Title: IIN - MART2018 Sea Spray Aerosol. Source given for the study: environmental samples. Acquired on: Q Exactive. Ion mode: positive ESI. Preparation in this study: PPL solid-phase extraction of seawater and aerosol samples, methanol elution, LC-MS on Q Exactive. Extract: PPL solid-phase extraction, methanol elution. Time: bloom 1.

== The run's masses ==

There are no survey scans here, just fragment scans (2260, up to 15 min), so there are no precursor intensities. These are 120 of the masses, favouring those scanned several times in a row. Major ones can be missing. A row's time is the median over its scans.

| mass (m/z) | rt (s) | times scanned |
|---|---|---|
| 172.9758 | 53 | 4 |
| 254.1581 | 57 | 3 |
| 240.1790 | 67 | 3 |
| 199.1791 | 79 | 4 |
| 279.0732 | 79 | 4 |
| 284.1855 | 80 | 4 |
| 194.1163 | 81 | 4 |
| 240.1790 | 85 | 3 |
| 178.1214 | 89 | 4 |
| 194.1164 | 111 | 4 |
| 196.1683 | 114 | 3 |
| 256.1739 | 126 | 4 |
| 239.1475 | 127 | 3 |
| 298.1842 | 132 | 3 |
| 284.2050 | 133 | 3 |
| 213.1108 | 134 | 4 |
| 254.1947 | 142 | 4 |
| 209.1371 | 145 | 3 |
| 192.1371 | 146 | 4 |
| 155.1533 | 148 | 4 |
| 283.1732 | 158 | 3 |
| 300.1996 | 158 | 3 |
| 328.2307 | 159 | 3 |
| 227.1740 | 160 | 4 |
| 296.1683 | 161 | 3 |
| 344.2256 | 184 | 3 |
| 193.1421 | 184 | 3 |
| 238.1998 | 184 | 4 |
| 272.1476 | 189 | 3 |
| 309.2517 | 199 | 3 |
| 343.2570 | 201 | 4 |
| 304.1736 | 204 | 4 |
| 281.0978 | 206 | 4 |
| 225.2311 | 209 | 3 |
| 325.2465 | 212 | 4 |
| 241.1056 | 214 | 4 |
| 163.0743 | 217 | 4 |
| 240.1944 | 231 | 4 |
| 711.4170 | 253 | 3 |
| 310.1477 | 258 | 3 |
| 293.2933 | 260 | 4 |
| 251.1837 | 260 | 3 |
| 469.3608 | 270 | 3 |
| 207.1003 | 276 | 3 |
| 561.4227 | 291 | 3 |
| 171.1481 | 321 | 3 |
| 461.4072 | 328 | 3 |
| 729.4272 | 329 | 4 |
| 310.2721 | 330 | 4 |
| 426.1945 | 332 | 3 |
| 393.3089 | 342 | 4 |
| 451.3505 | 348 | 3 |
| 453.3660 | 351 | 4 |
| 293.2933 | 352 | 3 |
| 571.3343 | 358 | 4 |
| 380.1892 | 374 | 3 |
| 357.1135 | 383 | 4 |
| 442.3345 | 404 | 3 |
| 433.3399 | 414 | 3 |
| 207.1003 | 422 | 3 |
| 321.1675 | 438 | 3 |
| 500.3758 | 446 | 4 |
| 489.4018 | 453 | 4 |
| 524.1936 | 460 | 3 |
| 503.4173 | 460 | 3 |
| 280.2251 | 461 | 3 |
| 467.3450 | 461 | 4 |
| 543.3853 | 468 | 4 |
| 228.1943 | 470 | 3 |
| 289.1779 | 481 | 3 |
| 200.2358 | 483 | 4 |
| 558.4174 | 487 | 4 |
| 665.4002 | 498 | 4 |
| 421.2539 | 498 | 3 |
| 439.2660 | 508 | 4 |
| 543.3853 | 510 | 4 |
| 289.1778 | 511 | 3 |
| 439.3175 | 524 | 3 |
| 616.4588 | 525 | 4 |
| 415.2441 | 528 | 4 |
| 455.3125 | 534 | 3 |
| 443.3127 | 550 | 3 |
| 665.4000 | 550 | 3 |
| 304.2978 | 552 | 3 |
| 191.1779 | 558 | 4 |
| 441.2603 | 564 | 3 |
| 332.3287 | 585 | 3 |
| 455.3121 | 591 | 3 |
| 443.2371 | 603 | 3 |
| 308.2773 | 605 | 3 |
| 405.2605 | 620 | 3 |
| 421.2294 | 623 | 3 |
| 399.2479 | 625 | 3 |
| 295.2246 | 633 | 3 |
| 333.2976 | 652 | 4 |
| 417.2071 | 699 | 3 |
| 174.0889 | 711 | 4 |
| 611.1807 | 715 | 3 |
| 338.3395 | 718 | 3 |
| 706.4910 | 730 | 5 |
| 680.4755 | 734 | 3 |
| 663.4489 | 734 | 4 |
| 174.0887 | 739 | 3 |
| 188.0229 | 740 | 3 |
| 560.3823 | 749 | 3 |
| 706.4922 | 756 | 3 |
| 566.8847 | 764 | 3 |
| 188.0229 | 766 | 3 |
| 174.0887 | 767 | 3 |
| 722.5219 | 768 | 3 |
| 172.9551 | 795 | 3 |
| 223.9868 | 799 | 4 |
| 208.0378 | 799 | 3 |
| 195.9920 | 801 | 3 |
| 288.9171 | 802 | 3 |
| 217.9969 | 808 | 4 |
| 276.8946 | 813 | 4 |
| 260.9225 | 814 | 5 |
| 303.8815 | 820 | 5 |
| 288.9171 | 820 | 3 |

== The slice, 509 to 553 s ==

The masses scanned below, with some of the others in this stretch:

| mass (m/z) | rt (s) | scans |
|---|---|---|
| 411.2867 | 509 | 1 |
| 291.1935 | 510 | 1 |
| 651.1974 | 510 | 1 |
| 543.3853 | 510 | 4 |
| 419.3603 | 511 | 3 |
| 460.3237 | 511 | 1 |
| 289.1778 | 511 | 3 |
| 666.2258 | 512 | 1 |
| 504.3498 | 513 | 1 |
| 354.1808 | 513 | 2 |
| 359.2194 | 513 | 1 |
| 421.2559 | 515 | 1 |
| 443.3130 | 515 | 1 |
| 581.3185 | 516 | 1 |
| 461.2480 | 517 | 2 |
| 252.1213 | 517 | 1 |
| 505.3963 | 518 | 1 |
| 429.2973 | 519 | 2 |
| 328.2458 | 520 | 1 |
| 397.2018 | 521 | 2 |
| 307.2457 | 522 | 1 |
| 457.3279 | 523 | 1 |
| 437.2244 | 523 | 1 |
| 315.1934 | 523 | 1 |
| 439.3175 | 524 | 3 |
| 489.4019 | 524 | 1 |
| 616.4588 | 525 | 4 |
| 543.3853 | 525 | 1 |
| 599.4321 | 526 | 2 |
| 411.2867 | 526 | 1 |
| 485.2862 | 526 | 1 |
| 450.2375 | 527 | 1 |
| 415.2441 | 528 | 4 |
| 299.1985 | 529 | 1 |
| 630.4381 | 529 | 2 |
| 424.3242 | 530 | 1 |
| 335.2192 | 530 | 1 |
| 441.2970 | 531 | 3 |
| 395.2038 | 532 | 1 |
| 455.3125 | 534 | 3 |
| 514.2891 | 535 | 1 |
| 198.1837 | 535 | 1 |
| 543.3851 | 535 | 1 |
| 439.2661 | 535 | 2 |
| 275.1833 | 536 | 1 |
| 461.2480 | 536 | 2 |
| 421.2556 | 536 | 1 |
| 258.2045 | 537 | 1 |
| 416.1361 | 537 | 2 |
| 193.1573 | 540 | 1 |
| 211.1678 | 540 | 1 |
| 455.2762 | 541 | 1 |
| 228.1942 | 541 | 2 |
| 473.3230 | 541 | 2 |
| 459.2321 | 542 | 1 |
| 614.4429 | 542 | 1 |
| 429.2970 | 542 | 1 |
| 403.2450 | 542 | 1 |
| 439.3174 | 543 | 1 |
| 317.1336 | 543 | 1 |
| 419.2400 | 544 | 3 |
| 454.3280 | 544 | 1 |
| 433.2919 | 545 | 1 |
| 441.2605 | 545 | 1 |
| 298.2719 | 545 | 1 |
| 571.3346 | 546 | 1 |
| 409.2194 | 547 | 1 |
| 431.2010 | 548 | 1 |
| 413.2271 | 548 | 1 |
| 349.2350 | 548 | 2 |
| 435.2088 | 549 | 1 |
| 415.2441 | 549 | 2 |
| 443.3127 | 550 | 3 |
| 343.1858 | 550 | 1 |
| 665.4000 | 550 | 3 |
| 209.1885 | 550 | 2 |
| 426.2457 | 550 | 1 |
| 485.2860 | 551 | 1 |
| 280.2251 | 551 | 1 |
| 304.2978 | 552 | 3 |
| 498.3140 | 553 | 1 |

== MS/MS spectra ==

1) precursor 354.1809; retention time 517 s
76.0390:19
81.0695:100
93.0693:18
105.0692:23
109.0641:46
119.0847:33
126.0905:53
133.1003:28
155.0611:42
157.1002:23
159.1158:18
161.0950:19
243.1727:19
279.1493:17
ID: Ion formula probably C19H29ClNO3+.
Assigned peaks:
- 279.1493 C17H24ClO+ loss of C2H5NO2
- 243.1727 C17H23O+ loss of C2H6ClNO2
- 161.0950 C11H13O+ loss of C8H16ClNO2
- 159.1158 C12H15+ loss of C7H14ClNO3
- 157.1002 C12H13+ loss of C7H16ClNO3
- 155.0611 C9H12Cl+ loss of C10H17NO3
- 133.1003 C10H13+
- 126.0905 C7H12NO+
- 119.0847 C9H11+
- 109.0641 C7H9O+
- 105.0692 C8H9+
- 93.0693 C7H9+
- 81.0695 C6H9+
- 76.0390 C2H6NO2+

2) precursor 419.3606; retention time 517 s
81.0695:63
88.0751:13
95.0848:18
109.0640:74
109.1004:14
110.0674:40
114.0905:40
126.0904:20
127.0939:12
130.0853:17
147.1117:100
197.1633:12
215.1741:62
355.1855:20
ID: C26H47N2O2+; most likely C26H46N2O2 as [M+H]+. No structure assigned.
Assigned peaks:
- 215.1741 C11H23N2O2+
- 197.1633 C11H21N2O+
- 147.1117 C6H15N2O2+
- 130.0853 C6H12NO2+
- 126.0904 C7H12NO+
- 114.0905 C6H12NO+
- 109.1004 C8H13+
- 109.0640 C7H9O+
- 95.0848 C7H11+
- 88.0751 C4H10NO+
- 81.0695 C6H9+

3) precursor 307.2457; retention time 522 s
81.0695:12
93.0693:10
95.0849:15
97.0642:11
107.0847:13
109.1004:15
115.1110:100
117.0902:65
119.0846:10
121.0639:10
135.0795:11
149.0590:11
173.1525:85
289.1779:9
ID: C16H35O5+; most likely C16H34O5 as [M+H]+. No structure assigned. Class: Organooxygen compounds.
Assigned peaks:
- 173.1525 C10H21O2+ loss of C6H14O3
- 135.0795 C9H11O+
- 121.0639 C8H9O+
- 119.0846 C9H11+
- 117.0902 C6H13O2+ loss of C10H22O3
- 115.1110 C7H15O+ loss of C9H20O4
- 109.1004 C8H13+
- 107.0847 C8H11+
- 97.0642 C6H9O+
- 95.0849 C7H11+
- 93.0693 C7H9+
- 81.0695 C6H9+

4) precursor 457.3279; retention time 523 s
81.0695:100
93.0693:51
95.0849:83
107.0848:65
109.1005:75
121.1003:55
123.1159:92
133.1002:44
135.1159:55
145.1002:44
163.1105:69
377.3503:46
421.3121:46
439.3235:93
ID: Ion formula C29H45O4+; adduct and structure open.
Assigned peaks:
- 163.1105 C11H15O+
- 145.1002 C11H13+
- 135.1159 C10H15+
- 133.1002 C10H13+
- 123.1159 C9H15+
- 121.1003 C9H13+
- 109.1005 C8H13+
- 107.0848 C8H11+
- 95.0849 C7H11+
- 93.0693 C7H9+
- 81.0695 C6H9+

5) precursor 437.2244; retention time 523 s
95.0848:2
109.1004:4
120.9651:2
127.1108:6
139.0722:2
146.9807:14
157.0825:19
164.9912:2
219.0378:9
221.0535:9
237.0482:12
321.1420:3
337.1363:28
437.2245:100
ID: C18H39NaO8P+; most likely C18H39O8P as [M+Na]+. No structure assigned. Class: Organic phosphoric acids and derivatives.
Candidates for C18H39O8P [M+Na]+, with the chance of each:
- 0.10 bis(2-butoxyethyl) 2-(3-hydroxybutoxy)ethyl phosphate, CCCCOCCOP(=O)(OCCOCCCC)OCCOCCC(C)O
- 0.09 bis(2-butoxyethyl) 2-(4-hydroxybutoxy)ethyl phosphate, CCCCOCCOP(=O)(OCCOCCCC)OCCOCCCCO
- 0.81 none of these
Assigned peaks:
- 437.2245 C18H39NaO8P+ precursor
- 337.1363 C12H27NaO7P+ loss of C6H12O
- 321.1420 C12H27NaO6P+ loss of C6H12O2
- 237.0482 C6H15NaO6P+
- 221.0535 C6H15NaO5P+
- 219.0378 C6H13NaO5P+
- 164.9912 C2H7NaO5P+
- 157.0825 C6H14NaO3+
- 146.9807 C2H5NaO4P+
- 139.0722 C6H12NaO2+
- 127.1108 C8H15O+
- 109.1004 C8H13+
- 95.0848 C7H11+

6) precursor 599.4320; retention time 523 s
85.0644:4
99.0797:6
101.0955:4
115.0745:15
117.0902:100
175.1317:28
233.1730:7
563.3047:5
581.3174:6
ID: [M+H]+ of C30H62O11: PPG (10), CC(O)COC(C)COC(C)COC(C)COC(C)COC(C)COC(C)COC(C)COC(C)COC(C)CO, or an isomer much like it. Class: Organooxygen compounds.
Candidates for C30H62O11 [M+H]+, with the chance of each:
- 0.49 PPG (10), CC(O)COC(C)COC(C)COC(C)COC(C)COC(C)COC(C)COC(C)COC(C)COC(C)CO
- 0.09 CC(O)COC(C)COC(C)COC(C)COC(C)COCC(C)OCC(C)OCC(C)OCC(C)OCC(C)O
- 0.42 none of these
Assigned peaks:
- 233.1730 C12H25O4+
- 175.1317 C9H19O3+
- 117.0902 C6H13O2+
- 115.0745 C6H11O2+
- 101.0955 C6H13O+
- 99.0797 C6H11O+
- 85.0644 C5H9O+

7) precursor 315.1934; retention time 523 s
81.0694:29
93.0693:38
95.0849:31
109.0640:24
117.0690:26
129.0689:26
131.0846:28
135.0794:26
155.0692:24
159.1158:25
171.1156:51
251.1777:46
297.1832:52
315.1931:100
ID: Ion formula C20H27O3+; adduct and structure open.
Assigned peaks:
- 315.1931 C20H27O3+ precursor
- 297.1832 C20H25O2+ loss of H2O
- 251.1777 C19H23+ loss of CH2O2 + H2O
- 171.1156 C13H15+ loss of C7H12O3
- 159.1158 C12H15+ loss of C8H12O3
- 155.0692 C8H11O3+ loss of C12H16
- 135.0794 C9H11O+ loss of C11H16O2
- 131.0846 C10H11+ loss of C10H16O3
- 129.0689 C10H9+ loss of C10H18O3
- 117.0690 C9H9+ loss of C11H18O3
- 109.0640 C7H9O+
- 95.0849 C7H11+
- 93.0693 C7H9+
- 81.0694 C6H9+

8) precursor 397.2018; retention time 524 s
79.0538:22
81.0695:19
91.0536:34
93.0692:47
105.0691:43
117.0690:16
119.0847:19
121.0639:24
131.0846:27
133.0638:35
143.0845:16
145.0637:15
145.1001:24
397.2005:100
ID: Tentative formulas, best first: C21H33O5S+ 0.89. If right, neutral C21H32O5S, [M+H]+. If C21H33O5S+: fragments: 145.1001 C11H13+, 145.0637 C10H9O+, 143.0845 C11H11+, 133.0638 C9H9O+, 131.0846 C10H11+, 121.0639 C8H9O+, 119.0847 C9H11+, 117.0690 C9H9+, 105.0691 C8H9+, 93.0692 C7H9+, 91.0536 C7H7+, 81.0695 C6H9+, 79.0538 C6H7+.

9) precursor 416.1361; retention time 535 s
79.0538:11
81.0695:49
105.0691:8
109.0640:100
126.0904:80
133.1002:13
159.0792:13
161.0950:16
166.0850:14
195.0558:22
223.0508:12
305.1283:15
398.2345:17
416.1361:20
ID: Ion formula probably C20H28Cl2NO4+.
Assigned peaks:
- 416.1361 C20H28Cl2NO4+ precursor
- 305.1283 C18H22ClO2+ loss of C2H6ClNO2
- 223.0508 C12H12ClO2+ loss of C8H16ClNO2
- 195.0558 C11H12ClO+
- 166.0850 C9H12NO2+
- 161.0950 C11H13O+
- 159.0792 C11H11O+
- 133.1002 C10H13+
- 126.0904 C7H12NO+
- 109.0640 C7H9O+
- 105.0691 C8H9+
- 81.0695 C6H9+
- 79.0538 C6H7+

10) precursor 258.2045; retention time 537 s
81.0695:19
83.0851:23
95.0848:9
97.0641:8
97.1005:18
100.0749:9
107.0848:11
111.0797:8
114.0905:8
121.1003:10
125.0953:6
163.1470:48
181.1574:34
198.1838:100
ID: Ion formula C14H28NO3+; adduct and structure open.
Assigned peaks:
- 198.1838 C12H24NO+ loss of C2H4O2
- 181.1574 C12H21O+ loss of C2H7NO2
- 163.1470 C12H19+
- 125.0953 C8H13O+ loss of C6H15NO2
- 121.1003 C9H13+
- 114.0905 C6H12NO+ loss of C8H16O2
- 111.0797 C7H11O+ loss of C7H17NO2
- 107.0848 C8H11+
- 100.0749 C5H10NO+ loss of C9H18O2
- 97.1005 C7H13+ loss of C7H15NO3
- 97.0641 C6H9O+ loss of C8H19NO2
- 95.0848 C7H11+ loss of C7H17NO3
- 83.0851 C6H11+ loss of C8H17NO3
- 81.0695 C6H9+ loss of C8H19NO3

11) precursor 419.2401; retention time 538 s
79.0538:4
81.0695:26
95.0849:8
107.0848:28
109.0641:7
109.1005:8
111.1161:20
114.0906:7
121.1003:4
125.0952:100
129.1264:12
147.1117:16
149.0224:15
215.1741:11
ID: Ion formula probably C24H35O6+.
Assigned peaks:
- 149.0224 C8H5O3+
- 129.1264 C8H17O+
- 125.0952 C8H13O+
- 121.1003 C9H13+
- 111.1161 C8H15+
- 109.1005 C8H13+
- 109.0641 C7H9O+
- 107.0848 C8H11+
- 95.0849 C7H11+
- 81.0695 C6H9+
- 79.0538 C6H7+

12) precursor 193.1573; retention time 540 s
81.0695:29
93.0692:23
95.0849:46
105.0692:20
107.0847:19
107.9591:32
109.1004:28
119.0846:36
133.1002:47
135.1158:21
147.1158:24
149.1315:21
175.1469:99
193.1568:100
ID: Ion formula C13H21O+; adduct and structure open. Possibly formed in the source.
Assigned peaks:
- 193.1568 C13H21O+ precursor
- 175.1469 C13H19+ loss of H2O
- 149.1315 C11H17+ loss of C2H4O
- 147.1158 C11H15+ loss of C2H6O
- 135.1158 C10H15+ loss of C3H6O
- 133.1002 C10H13+ loss of C3H8O
- 119.0846 C9H11+ loss of C4H10O
- 109.1004 C8H13+ loss of C5H8O
- 107.0847 C8H11+ loss of C5H10O
- 105.0692 C8H9+ loss of C5H12O
- 95.0849 C7H11+ loss of C6H10O
- 93.0692 C7H9+ loss of C6H12O
- 81.0695 C6H9+ loss of C7H12O

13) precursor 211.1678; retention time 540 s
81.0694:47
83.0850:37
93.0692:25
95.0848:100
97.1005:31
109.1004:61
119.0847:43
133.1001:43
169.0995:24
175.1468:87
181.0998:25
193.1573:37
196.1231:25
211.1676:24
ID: Probably FA 13:1;O, C13H24O3, as [M+H-H2O]+.
Assigned peaks:
- 211.1676 C13H23O2+ precursor
- 193.1573 C13H21O+ loss of H2O
- 175.1468 C13H19+ loss of 2 H2O
- 133.1001 C10H13+
- 109.1004 C8H13+ loss of C5H10O2
- 97.1005 C7H13+ loss of C6H10O2
- 95.0848 C7H11+ loss of C6H12O2
- 93.0692 C7H9+ loss of C6H14O2
- 83.0850 C6H11+ loss of C7H12O2
- 81.0694 C6H9+ loss of C7H14O2

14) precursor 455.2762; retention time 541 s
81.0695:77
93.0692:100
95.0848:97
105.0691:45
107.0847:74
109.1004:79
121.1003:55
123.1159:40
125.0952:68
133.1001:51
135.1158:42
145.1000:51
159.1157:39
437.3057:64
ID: Ion formula C28H39O5+; adduct and structure open.
Assigned peaks:
- 159.1157 C12H15+
- 145.1000 C11H13+
- 135.1158 C10H15+
- 133.1001 C10H13+
- 125.0952 C8H13O+
- 123.1159 C9H15+
- 121.1003 C9H13+
- 109.1004 C8H13+
- 107.0847 C8H11+
- 105.0691 C8H9+
- 95.0848 C7H11+
- 93.0692 C7H9+
- 81.0695 C6H9+

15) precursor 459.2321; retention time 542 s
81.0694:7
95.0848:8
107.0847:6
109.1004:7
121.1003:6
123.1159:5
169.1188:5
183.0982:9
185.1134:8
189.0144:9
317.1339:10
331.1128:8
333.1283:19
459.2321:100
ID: C24H36NaO7+; most likely C24H36O7 as [M+Na]+. No structure assigned.
Assigned peaks:
- 459.2321 C24H36NaO7+ precursor
- 333.1283 C16H22NaO6+ loss of C8H14O
- 331.1128 C16H20NaO6+ loss of C8H16O
- 317.1339 C16H22NaO5+ loss of C8H14O2
- 189.0144 C8H6NaO4+
- 185.1134 C8H18NaO3+
- 183.0982 C8H16NaO3+
- 169.1188 C8H18NaO2+
- 123.1159 C9H15+
- 121.1003 C9H13+
- 109.1004 C8H13+
- 107.0847 C8H11+
- 95.0848 C7H11+
- 81.0694 C6H9+

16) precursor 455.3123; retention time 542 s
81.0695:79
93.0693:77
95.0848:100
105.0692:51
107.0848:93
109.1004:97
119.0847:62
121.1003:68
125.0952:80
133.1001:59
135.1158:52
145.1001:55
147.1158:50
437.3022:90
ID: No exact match. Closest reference: enoxolone, CC1(C(=O)O)CCC2(C)CCC3(C)C(=CC(=O)C4C5(C)CCC(O)C(C)(C)C5CCC43C)C2C1 ([M+H-H2O]+ 453.3363), shifted by +1.9793 (+O -CH2). Ion formula C29H43O4+. The link is tentative.
Assigned peaks:
- 437.3022 C29H41O3+ loss of H2O
- 147.1158 C11H15+
- 145.1001 C11H13+
- 135.1158 C10H15+
- 133.1001 C10H13+
- 125.0952 C8H13O+
- 121.1003 C9H13+
- 119.0847 C9H11+
- 109.1004 C8H13+
- 107.0848 C8H11+
- 105.0692 C8H9+
- 95.0848 C7H11+
- 93.0693 C7H9+
- 81.0695 C6H9+

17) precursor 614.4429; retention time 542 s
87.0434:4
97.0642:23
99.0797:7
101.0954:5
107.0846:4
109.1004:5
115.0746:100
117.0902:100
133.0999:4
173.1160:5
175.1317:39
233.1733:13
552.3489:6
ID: C30H64NO11+; most likely C30H60O11 as [M+NH4]+. No structure assigned. Class: Organooxygen compounds.
Candidates for C30H60O11 [M+NH4]+, with the chance of each:
- 0.14 CC(O)COC(C)COC(C)COC(C)COC(C)COC(C)COC(C)COC(C)COC(C)COCC1CO1 (in silico)
- 0.03 CC(CO)OCC(C)OCC(C)OCC(C)OCC(C)OCC(C)OCC(C)OCC(C)OCC(C)OCC1CO1 (in silico)
- 0.83 none of these
Assigned peaks:
- 233.1733 C12H25O4+
- 175.1317 C9H19O3+
- 173.1160 C9H17O3+
- 133.0999 C10H13+
- 117.0902 C6H13O2+
- 115.0746 C6H11O2+
- 109.1004 C8H13+
- 107.0846 C8H11+
- 101.0954 C6H13O+
- 99.0797 C6H11O+
- 97.0642 C6H9O+
- 87.0434 C4H7O2+

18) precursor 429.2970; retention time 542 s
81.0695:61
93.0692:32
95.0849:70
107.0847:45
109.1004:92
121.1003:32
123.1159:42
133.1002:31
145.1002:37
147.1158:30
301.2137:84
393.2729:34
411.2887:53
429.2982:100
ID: Ion formula C27H41O4+; adduct and structure open.
Assigned peaks:
- 429.2982 C27H41O4+ precursor
- 301.2137 C20H29O2+ loss of C7H12O2
- 147.1158 C11H15+
- 145.1002 C11H13+
- 133.1002 C10H13+
- 123.1159 C9H15+
- 121.1003 C9H13+
- 109.1004 C8H13+
- 107.0847 C8H11+
- 95.0849 C7H11+
- 93.0692 C7H9+
- 81.0695 C6H9+

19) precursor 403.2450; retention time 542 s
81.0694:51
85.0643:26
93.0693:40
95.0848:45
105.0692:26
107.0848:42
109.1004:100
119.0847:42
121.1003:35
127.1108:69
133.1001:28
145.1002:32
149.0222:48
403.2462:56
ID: C24H35O5+; most likely C24H34O5 as [M+H]+. No structure assigned.
Candidates for C24H34O5 [M+H]+, with the chance of each:
- 0.12 Gamabufotalin, CC12CCC(O)CC1CCC1C2C(O)CC2(C)C(c3ccc(=O)oc3)CCC12O
- 0.88 none of these
Assigned peaks:
- 403.2462 C24H35O5+ precursor
- 149.0222 C8H5O3+
- 145.1002 C11H13+
- 133.1001 C10H13+
- 127.1108 C8H15O+
- 121.1003 C9H13+
- 119.0847 C9H11+
- 109.1004 C8H13+
- 107.0848 C8H11+
- 105.0692 C8H9+
- 95.0848 C7H11+
- 93.0693 C7H9+
- 85.0643 C5H9O+
- 81.0694 C6H9+

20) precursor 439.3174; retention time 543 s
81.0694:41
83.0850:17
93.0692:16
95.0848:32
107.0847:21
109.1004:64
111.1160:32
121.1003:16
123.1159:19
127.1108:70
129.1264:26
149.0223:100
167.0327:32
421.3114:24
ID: Ion formula probably C29H43O3+.
Assigned peaks:
- 149.0223 C8H5O3+
- 129.1264 C8H17O+
- 127.1108 C8H15O+
- 123.1159 C9H15+
- 121.1003 C9H13+
- 111.1160 C8H15+
- 109.1004 C8H13+
- 107.0847 C8H11+
- 95.0848 C7H11+
- 93.0692 C7H9+
- 83.0850 C6H11+
- 81.0694 C6H9+

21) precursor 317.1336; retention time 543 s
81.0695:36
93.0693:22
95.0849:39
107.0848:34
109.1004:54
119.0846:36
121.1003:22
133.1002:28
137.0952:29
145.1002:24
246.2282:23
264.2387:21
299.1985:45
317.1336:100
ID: C16H22NaO5+; most likely C16H22O5 as [M+Na]+. No structure assigned.
Assigned peaks:
- 317.1336 C16H22NaO5+ precursor
- 145.1002 C11H13+ loss of C5H9NaO5
- 137.0952 C9H13O+ loss of C7H9NaO4
- 133.1002 C10H13+ loss of C6H9NaO5
- 121.1003 C9H13+ loss of C7H9NaO5
- 119.0846 C9H11+ loss of C7H11NaO5
- 109.1004 C8H13+
- 107.0848 C8H11+
- 95.0849 C7H11+
- 93.0693 C7H9+
- 81.0695 C6H9+

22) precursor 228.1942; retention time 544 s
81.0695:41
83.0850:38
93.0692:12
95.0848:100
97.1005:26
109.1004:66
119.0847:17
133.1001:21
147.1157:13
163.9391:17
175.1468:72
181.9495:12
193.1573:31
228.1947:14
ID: Ion formula C13H26NO2+; adduct and structure open. Class: Fatty Acyls.
Assigned peaks:
- 228.1947 C13H26NO2+ precursor
- 193.1573 C13H21O+ loss of H2O + NH3
- 175.1468 C13H19+ loss of 2 H2O + NH3
- 147.1157 C11H15+
- 133.1001 C10H13+
- 119.0847 C9H11+
- 109.1004 C8H13+ loss of C5H13NO2
- 97.1005 C7H13+ loss of C6H13NO2
- 95.0848 C7H11+ loss of C6H15NO2
- 93.0692 C7H9+
- 83.0850 C6H11+ loss of C7H15NO2
- 81.0695 C6H9+ loss of C7H17NO2

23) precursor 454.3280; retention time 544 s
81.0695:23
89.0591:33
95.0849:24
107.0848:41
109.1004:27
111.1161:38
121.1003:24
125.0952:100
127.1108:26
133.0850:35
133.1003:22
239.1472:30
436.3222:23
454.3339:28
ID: Ion formula C29H44NO3+; adduct and structure open.
Assigned peaks:
- 133.1003 C10H13+
- 127.1108 C8H15O+
- 125.0952 C8H13O+
- 121.1003 C9H13+
- 111.1161 C8H15+
- 109.1004 C8H13+
- 107.0848 C8H11+
- 95.0849 C7H11+
- 81.0695 C6H9+

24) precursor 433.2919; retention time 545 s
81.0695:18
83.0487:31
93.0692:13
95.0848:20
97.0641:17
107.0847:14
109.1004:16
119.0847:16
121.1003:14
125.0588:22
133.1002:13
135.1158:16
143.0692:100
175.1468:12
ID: Ion formula C26H41O5+; adduct and structure open.
Assigned peaks:
- 175.1468 C13H19+
- 143.0692 C7H11O3+
- 135.1158 C10H15+
- 133.1002 C10H13+
- 125.0588 C7H9O2+
- 121.1003 C9H13+
- 119.0847 C9H11+
- 109.1004 C8H13+
- 107.0847 C8H11+
- 97.0641 C6H9O+
- 95.0848 C7H11+
- 93.0692 C7H9+
- 83.0487 C5H7O+
- 81.0695 C6H9+

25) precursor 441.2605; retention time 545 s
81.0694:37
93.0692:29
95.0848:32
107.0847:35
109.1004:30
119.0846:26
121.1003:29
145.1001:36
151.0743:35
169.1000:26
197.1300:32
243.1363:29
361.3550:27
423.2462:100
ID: By mass alone: 169.1000 C13H13+, 151.0743 C9H11O2+, 145.1001 C11H13+, 121.1003 C9H13+, 119.0846 C9H11+, 109.1004 C8H13+, 107.0847 C8H11+, 95.0848 C7H11+, 93.0692 C7H9+, 81.0694 C6H9+.

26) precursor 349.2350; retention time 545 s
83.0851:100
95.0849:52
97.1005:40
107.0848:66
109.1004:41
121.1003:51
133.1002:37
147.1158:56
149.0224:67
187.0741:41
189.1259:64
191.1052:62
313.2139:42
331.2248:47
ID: Ion formula C21H33O4+; adduct and structure open.
Assigned peaks:
- 331.2248 C21H31O3+ loss of H2O
- 313.2139 C21H29O2+ loss of 2 H2O
- 191.1052 C12H15O2+ loss of C9H18O2
- 189.1259 C13H17O+ loss of C8H16O3
- 187.0741 C12H11O2+
- 149.0224 C8H5O3+
- 147.1158 C11H15+
- 133.1002 C10H13+
- 121.1003 C9H13+
- 109.1004 C8H13+
- 107.0848 C8H11+
- 97.1005 C7H13+
- 95.0849 C7H11+
- 83.0851 C6H11+

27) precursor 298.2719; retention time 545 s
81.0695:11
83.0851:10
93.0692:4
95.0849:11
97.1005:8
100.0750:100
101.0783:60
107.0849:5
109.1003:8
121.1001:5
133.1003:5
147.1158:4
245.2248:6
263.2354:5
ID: Ion formula C18H36NO2+; adduct and structure open.
Assigned peaks:
- 263.2354 C18H31O+ loss of H2O + NH3
- 245.2248 C18H29+ loss of 2 H2O + NH3
- 147.1158 C11H15+
- 133.1003 C10H13+
- 121.1001 C9H13+
- 109.1003 C8H13+ loss of C10H23NO2
- 107.0849 C8H11+
- 97.1005 C7H13+
- 95.0849 C7H11+
- 93.0692 C7H9+
- 83.0851 C6H11+
- 81.0695 C6H9+

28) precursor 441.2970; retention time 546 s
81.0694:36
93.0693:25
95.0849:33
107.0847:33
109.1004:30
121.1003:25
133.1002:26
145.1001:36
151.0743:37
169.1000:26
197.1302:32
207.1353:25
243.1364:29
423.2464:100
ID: Ion formula probably C28H41O4+.
Assigned peaks:
- 243.1364 C16H19O2+ loss of C12H22O2
- 197.1302 C15H17+
- 169.1000 C13H13+
- 151.0743 C9H11O2+
- 145.1001 C11H13+
- 133.1002 C10H13+
- 121.1003 C9H13+
- 109.1004 C8H13+
- 107.0847 C8H11+
- 95.0849 C7H11+
- 93.0693 C7H9+
- 81.0694 C6H9+

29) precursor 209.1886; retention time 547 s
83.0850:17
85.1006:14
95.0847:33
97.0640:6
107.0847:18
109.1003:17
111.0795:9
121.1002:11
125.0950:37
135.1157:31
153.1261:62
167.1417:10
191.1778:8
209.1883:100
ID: Ion formula C14H25O+; adduct and structure open.
Assigned peaks:
- 209.1883 C14H25O+ precursor
- 191.1778 C14H23+ loss of H2O
- 167.1417 C11H19O+ loss of C3H6
- 153.1261 C10H17O+ loss of C4H8
- 135.1157 C10H15+ loss of C4H10O
- 125.0950 C8H13O+ loss of C6H12
- 121.1002 C9H13+ loss of C5H12O
- 111.0795 C7H11O+ loss of C7H14
- 109.1003 C8H13+ loss of C6H12O
- 107.0847 C8H11+ loss of C6H14O
- 97.0640 C6H9O+ loss of C8H16
- 95.0847 C7H11+ loss of C7H14O
- 85.1006 C6H13+ loss of C8H12O
- 83.0850 C6H11+ loss of C8H14O

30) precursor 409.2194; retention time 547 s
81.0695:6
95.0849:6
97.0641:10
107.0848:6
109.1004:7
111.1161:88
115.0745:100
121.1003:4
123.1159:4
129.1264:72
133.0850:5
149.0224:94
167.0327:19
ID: C22H33O7+; most likely C22H32O7 as [M+H]+. No structure assigned.
Assigned peaks:
- 167.0327 C8H7O4+
- 149.0224 C8H5O3+
- 133.0850 C6H13O3+
- 129.1264 C8H17O+
- 123.1159 C9H15+
- 121.1003 C9H13+
- 115.0745 C6H11O2+
- 111.1161 C8H15+
- 109.1004 C8H13+
- 107.0848 C8H11+
- 97.0641 C6H9O+
- 95.0849 C7H11+
- 81.0695 C6H9+

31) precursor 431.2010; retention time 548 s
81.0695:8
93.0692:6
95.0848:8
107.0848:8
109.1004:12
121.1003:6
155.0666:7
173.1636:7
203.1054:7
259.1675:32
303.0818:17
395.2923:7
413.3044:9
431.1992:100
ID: Elutes with scan 30, and together they fit one molecule, C22H32O7, as [M+H]+ there and [M+Na]+ here. The ion is then C22H32NaO7+.
Assigned peaks:
- 431.1992 C22H32NaO7+ precursor
- 303.0818 C14H16NaO6+ loss of C8H16O
- 259.1675 C17H23O2+ loss of C5H9NaO5
- 203.1054 C13H15O2+
- 155.0666 C6H12NaO3+
- 121.1003 C9H13+
- 109.1004 C8H13+
- 107.0848 C8H11+
- 95.0848 C7H11+
- 93.0692 C7H9+
- 81.0695 C6H9+

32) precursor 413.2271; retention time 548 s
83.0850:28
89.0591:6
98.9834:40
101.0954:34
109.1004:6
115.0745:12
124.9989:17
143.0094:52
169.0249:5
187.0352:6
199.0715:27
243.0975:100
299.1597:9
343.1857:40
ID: C18H38O8P+; most likely C18H37O8P as [M+H]+. No structure assigned. Class: Organic phosphoric acids and derivatives.
Assigned peaks:
- 343.1857 C14H32O7P+ loss of C4H6O
- 299.1597 C12H28O6P+ loss of C6H10O2
- 243.0975 C8H20O6P+ loss of C10H18O2
- 199.0715 C6H16O5P+
- 187.0352 C4H12O6P+
- 169.0249 C4H10O5P+
- 143.0094 C2H8O5P+
- 124.9989 C2H6O4P+
- 115.0745 C6H11O2+
- 109.1004 C8H13+
- 101.0954 C6H13O+
- 98.9834 H4O4P+
- 89.0591 C4H9O2+
- 83.0850 C6H11+

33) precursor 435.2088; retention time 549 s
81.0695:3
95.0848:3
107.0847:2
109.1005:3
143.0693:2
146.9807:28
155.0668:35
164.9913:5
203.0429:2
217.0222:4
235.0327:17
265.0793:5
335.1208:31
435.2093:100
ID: Elutes with scan 32, and together they fit one molecule, C18H37O8P, as [M+H]+ there and [M+Na]+ here. The ion is then C18H37NaO8P+.
Assigned peaks:
- 435.2093 C18H37NaO8P+ precursor
- 335.1208 C12H25NaO7P+ loss of C6H12O
- 235.0327 C6H13NaO6P+
- 217.0222 C6H11NaO5P+
- 203.0429 C6H13NaO4P+
- 164.9913 C2H7NaO5P+
- 155.0668 C6H12NaO3+
- 146.9807 C2H5NaO4P+

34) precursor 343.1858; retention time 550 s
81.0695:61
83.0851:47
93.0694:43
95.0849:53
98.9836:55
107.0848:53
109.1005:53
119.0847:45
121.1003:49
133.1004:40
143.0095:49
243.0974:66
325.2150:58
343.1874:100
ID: Ion formula C19H28NaO4+; adduct and structure open. This ion alone may not settle the call.
Assigned peaks:
- 343.1874 C19H28NaO4+ precursor
- 243.0974 C13H16NaO3+ loss of C6H12O
- 143.0095 C7H4NaO2+
- 133.1004 C10H13+
- 121.1003 C9H13+
- 119.0847 C9H11+
- 109.1005 C8H13+
- 107.0848 C8H11+
- 95.0849 C7H11+
- 93.0694 C7H9+
- 83.0851 C6H11+
- 81.0695 C6H9+

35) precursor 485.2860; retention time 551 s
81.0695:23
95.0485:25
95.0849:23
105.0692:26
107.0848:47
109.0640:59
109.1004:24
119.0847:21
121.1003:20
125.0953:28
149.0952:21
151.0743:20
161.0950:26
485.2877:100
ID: Ion formula C29H41O6+; adduct and structure open.
Assigned peaks:
- 485.2877 C29H41O6+ precursor
- 161.0950 C11H13O+
- 151.0743 C9H11O2+
- 149.0952 C10H13O+
- 125.0953 C8H13O+
- 121.1003 C9H13+
- 119.0847 C9H11+
- 109.1004 C8H13+
- 109.0640 C7H9O+
- 107.0848 C8H11+
- 105.0692 C8H9+
- 95.0849 C7H11+
- 95.0485 C6H7O+
- 81.0695 C6H9+

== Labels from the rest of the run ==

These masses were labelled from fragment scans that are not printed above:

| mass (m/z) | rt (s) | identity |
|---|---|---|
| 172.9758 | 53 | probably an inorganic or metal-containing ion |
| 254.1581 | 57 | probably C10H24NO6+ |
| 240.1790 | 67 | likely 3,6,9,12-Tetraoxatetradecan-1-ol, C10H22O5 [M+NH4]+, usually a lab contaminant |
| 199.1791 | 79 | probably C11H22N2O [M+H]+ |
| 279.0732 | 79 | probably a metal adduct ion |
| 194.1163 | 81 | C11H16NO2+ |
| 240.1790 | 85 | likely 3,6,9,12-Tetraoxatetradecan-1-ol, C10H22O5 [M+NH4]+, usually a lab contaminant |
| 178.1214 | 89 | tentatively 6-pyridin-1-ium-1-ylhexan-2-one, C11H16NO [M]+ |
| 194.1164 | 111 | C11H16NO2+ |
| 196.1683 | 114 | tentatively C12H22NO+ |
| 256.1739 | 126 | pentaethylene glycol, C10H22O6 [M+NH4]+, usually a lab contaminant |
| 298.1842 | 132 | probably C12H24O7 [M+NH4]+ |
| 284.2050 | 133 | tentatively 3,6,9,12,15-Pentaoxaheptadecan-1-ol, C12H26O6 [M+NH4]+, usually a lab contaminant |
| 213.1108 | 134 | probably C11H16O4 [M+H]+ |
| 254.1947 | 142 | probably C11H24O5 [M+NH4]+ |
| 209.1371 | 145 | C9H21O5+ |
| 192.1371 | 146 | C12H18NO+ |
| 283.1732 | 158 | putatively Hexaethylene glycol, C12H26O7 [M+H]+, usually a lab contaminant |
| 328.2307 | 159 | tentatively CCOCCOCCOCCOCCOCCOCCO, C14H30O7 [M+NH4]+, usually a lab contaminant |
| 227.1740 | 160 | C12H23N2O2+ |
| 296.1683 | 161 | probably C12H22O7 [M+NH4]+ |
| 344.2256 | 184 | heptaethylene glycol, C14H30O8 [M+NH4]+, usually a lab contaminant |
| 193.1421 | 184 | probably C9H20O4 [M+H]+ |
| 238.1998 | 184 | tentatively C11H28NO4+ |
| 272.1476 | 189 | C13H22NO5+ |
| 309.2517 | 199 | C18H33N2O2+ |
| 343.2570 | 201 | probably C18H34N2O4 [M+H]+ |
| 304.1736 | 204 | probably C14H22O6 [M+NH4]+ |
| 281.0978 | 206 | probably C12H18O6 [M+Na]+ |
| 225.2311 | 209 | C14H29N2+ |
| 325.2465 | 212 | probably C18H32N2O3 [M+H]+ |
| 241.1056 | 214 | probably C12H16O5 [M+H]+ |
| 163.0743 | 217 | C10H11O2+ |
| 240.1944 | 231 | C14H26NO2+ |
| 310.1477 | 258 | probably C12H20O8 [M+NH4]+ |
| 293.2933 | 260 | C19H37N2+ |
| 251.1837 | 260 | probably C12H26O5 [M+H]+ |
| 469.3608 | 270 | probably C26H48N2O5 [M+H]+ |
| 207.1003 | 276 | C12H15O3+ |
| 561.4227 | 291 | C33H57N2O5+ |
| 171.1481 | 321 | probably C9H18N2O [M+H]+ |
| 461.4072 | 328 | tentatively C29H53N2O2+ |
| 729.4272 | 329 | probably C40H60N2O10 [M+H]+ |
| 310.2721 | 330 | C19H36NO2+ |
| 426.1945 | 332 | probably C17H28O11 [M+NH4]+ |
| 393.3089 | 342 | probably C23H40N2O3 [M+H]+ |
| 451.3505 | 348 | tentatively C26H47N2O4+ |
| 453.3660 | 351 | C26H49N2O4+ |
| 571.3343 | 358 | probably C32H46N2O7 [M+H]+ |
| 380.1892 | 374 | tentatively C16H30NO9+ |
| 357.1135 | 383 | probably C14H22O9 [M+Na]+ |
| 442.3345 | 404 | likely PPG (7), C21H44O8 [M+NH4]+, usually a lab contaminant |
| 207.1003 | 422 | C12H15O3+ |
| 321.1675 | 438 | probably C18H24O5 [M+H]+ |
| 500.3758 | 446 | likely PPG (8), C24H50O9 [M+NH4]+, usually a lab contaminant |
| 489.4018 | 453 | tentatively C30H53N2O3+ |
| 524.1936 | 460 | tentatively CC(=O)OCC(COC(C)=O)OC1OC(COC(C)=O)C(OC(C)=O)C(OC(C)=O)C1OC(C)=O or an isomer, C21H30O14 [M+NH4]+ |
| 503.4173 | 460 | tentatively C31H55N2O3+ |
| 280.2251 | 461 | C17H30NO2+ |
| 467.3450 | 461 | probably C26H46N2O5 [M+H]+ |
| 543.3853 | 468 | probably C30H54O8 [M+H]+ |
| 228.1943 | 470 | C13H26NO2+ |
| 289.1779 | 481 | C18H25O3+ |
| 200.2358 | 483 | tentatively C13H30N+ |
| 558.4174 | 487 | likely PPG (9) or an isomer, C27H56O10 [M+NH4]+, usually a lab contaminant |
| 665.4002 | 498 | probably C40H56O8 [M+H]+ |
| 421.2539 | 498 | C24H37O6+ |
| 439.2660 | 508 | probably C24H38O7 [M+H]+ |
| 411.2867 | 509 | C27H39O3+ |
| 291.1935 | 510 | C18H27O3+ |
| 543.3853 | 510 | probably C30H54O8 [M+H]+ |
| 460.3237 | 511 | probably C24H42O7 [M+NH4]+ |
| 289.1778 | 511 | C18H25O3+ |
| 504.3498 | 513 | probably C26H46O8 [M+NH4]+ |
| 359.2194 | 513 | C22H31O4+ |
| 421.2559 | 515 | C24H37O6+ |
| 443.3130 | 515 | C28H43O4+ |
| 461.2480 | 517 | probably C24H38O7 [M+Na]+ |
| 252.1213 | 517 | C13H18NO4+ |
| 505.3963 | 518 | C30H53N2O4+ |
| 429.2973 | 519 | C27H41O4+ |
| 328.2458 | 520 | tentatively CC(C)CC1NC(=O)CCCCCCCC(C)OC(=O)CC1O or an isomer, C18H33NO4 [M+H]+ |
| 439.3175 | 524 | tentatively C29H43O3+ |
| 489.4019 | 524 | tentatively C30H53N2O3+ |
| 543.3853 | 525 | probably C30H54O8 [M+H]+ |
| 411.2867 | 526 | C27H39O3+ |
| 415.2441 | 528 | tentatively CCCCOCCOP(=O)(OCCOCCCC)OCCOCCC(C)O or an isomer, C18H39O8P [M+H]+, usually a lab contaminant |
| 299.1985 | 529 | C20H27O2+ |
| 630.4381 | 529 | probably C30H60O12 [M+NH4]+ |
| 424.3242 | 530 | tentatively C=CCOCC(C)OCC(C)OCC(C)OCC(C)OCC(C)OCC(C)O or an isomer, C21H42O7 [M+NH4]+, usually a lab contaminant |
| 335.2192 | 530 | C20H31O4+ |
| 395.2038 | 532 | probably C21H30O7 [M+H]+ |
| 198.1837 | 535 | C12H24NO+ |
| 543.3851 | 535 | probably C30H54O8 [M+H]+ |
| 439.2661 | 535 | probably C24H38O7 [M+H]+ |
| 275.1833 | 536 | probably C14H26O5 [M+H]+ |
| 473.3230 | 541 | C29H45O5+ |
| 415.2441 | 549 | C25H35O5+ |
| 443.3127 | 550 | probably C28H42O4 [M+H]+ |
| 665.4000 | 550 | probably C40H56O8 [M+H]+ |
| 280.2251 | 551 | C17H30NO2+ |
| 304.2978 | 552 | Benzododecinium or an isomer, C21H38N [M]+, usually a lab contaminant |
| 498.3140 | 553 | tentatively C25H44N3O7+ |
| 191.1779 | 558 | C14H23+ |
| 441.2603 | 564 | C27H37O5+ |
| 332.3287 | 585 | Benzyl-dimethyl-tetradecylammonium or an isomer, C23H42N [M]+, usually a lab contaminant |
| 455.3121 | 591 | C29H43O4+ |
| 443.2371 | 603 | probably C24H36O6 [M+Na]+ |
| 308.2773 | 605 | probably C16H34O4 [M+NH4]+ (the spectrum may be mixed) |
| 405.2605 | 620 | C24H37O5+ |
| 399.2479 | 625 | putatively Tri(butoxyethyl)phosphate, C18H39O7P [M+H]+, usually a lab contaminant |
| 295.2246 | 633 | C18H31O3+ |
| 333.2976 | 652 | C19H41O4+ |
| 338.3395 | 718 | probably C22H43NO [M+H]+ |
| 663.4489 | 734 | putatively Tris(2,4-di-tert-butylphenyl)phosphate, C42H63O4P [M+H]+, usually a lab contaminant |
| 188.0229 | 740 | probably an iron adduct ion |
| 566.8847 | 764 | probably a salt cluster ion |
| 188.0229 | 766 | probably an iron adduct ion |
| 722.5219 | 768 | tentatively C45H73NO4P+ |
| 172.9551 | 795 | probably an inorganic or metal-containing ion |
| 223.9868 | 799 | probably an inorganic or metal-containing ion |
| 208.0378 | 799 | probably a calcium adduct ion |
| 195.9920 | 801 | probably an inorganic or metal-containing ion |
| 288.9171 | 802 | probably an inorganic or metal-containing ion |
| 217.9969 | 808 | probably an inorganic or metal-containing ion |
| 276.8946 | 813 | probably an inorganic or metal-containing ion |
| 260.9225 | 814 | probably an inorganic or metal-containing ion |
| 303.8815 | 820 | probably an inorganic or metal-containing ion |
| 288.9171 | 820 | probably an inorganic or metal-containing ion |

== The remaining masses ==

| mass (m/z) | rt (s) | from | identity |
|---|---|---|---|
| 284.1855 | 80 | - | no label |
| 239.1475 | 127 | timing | probably [M+H]+ of the molecule that gives 256.1739 (pentaethylene glycol), usually a lab contaminant |
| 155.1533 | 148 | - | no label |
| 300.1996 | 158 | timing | probably [M+NH4]+ of the molecule that gives 283.1732 (putatively Hexaethylene glycol), usually a lab contaminant |
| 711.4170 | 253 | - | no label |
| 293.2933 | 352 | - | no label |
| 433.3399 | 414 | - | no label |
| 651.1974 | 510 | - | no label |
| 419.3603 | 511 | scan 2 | probably C26H46N2O2 [M+H]+ |
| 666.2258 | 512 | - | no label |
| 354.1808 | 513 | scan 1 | tentatively C19H29ClNO3+ |
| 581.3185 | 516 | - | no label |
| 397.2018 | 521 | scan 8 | no label |
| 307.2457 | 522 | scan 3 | probably C16H34O5 [M+H]+ |
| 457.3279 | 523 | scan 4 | C29H45O4+ |
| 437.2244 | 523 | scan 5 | probably C18H39O8P [M+Na]+ |
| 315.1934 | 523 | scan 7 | C20H27O3+ |
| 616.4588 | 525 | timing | probably [M+NH4]+ of the molecule that gives 599.4321 (PPG (10) or an isomer), usually a lab contaminant |
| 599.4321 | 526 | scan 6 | PPG (10) or an isomer, C30H62O11 [M+H]+, usually a lab contaminant |
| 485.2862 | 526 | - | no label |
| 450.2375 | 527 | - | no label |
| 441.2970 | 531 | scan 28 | tentatively C28H41O4+ |
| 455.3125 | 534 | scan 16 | C29H43O4+ |
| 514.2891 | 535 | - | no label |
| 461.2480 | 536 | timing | probably [M+Na]+ of the molecule that gives 439.2661 (C24H38O7) |
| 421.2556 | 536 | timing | probably [M+H-H2O]+ of the molecule that gives 439.2661 (C24H38O7) |
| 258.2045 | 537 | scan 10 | C14H28NO3+ |
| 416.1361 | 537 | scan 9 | tentatively C20H28Cl2NO4+ |
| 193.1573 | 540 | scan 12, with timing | probably [M+H-2H2O]+ of the molecule that gives 211.1678 (likely FA 13:1;O) |
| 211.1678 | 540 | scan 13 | likely FA 13:1;O, C13H24O3 [M+H-H2O]+ |
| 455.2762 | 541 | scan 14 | C28H39O5+ |
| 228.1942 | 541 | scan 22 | C13H26NO2+ |
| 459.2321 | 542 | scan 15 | probably C24H36O7 [M+Na]+ |
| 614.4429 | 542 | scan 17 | probably C30H60O11 [M+NH4]+ |
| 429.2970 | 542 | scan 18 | C27H41O4+ |
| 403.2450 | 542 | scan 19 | probably C24H34O5 [M+H]+ |
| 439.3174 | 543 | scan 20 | tentatively C29H43O3+ |
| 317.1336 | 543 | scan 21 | probably C16H22O5 [M+Na]+ |
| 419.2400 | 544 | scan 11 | tentatively C24H35O6+ |
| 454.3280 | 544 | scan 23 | C29H44NO3+ |
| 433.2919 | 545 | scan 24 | C26H41O5+ |
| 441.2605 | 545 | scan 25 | no label |
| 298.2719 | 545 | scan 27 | C18H36NO2+ |
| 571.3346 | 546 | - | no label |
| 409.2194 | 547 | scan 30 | probably C22H32O7 [M+H]+ |
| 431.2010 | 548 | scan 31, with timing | probably [M+Na]+ of the molecule that gives 409.2194 (C22H32O7) |
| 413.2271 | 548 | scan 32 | probably C18H37O8P [M+H]+ |
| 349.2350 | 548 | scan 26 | C21H33O4+ |
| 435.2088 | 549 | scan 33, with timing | probably [M+Na]+ of the molecule that gives 413.2271 (C18H37O8P) |
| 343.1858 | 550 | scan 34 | probably C19H28NaO4+ |
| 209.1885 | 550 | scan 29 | C14H25O+ |
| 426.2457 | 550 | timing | probably [M+NH4]+ of the molecule that gives 409.2194 (C22H32O7) |
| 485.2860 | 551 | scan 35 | C29H41O6+ |
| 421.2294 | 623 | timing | probably [M+Na]+ of the molecule that gives 399.2479 (putatively Tri(butoxyethyl)phosphate), usually a lab contaminant |
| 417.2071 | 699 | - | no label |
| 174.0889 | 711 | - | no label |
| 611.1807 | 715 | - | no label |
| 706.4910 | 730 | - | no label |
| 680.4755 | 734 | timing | probably [M+NH4]+ of the molecule that gives 663.4489 (putatively Tris(2,4-di-tert-butylphenyl)phosphate), usually a lab contaminant |
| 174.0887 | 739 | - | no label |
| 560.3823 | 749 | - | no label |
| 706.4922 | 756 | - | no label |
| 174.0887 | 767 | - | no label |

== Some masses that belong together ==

- At 126 s, 2 masses probably come from one molecule, pentaethylene glycol (C10H22O6), usually a lab contaminant: 256.1739 [M+NH4]+ and 239.1475 [M+H]+.
- At 158 s, 2 masses probably come from one molecule, putatively Hexaethylene glycol (C12H26O7), usually a lab contaminant: 283.1732 [M+H]+ and 300.1996 [M+NH4]+.
- At 526 s, 2 masses probably come from one molecule, PPG (10) or an isomer (C30H62O11), usually a lab contaminant: 599.4321 [M+H]+ and 616.4588 [M+NH4]+.
- At 535 s, 3 masses probably come from one molecule, C24H38O7: 439.2661 [M+H]+, 461.2480 [M+Na]+ and 421.2556 [M+H-H2O]+.
- At 540 s, 2 masses probably come from one molecule, likely FA 13:1;O (C13H24O3): 211.1678 [M+H-H2O]+ and 193.1573 [M+H-2H2O]+.
- At 547 s, 3 masses probably come from one molecule, C22H32O7: 409.2194 [M+H]+, 431.2010 [M+Na]+ and 426.2457 [M+NH4]+.
- At 548 s, 2 masses probably come from one molecule, C18H37O8P: 413.2271 [M+H]+ and 435.2088 [M+Na]+.
- At 625 s, 2 masses probably come from one molecule, putatively Tri(butoxyethyl)phosphate (C18H39O7P), usually a lab contaminant: 399.2479 [M+H]+ and 421.2294 [M+Na]+.
- At 734 s, 2 masses probably come from one molecule, putatively Tris(2,4-di-tert-butylphenyl)phosphate (C42H63O4P), usually a lab contaminant: 663.4489 [M+H]+ and 680.4755 [M+NH4]+.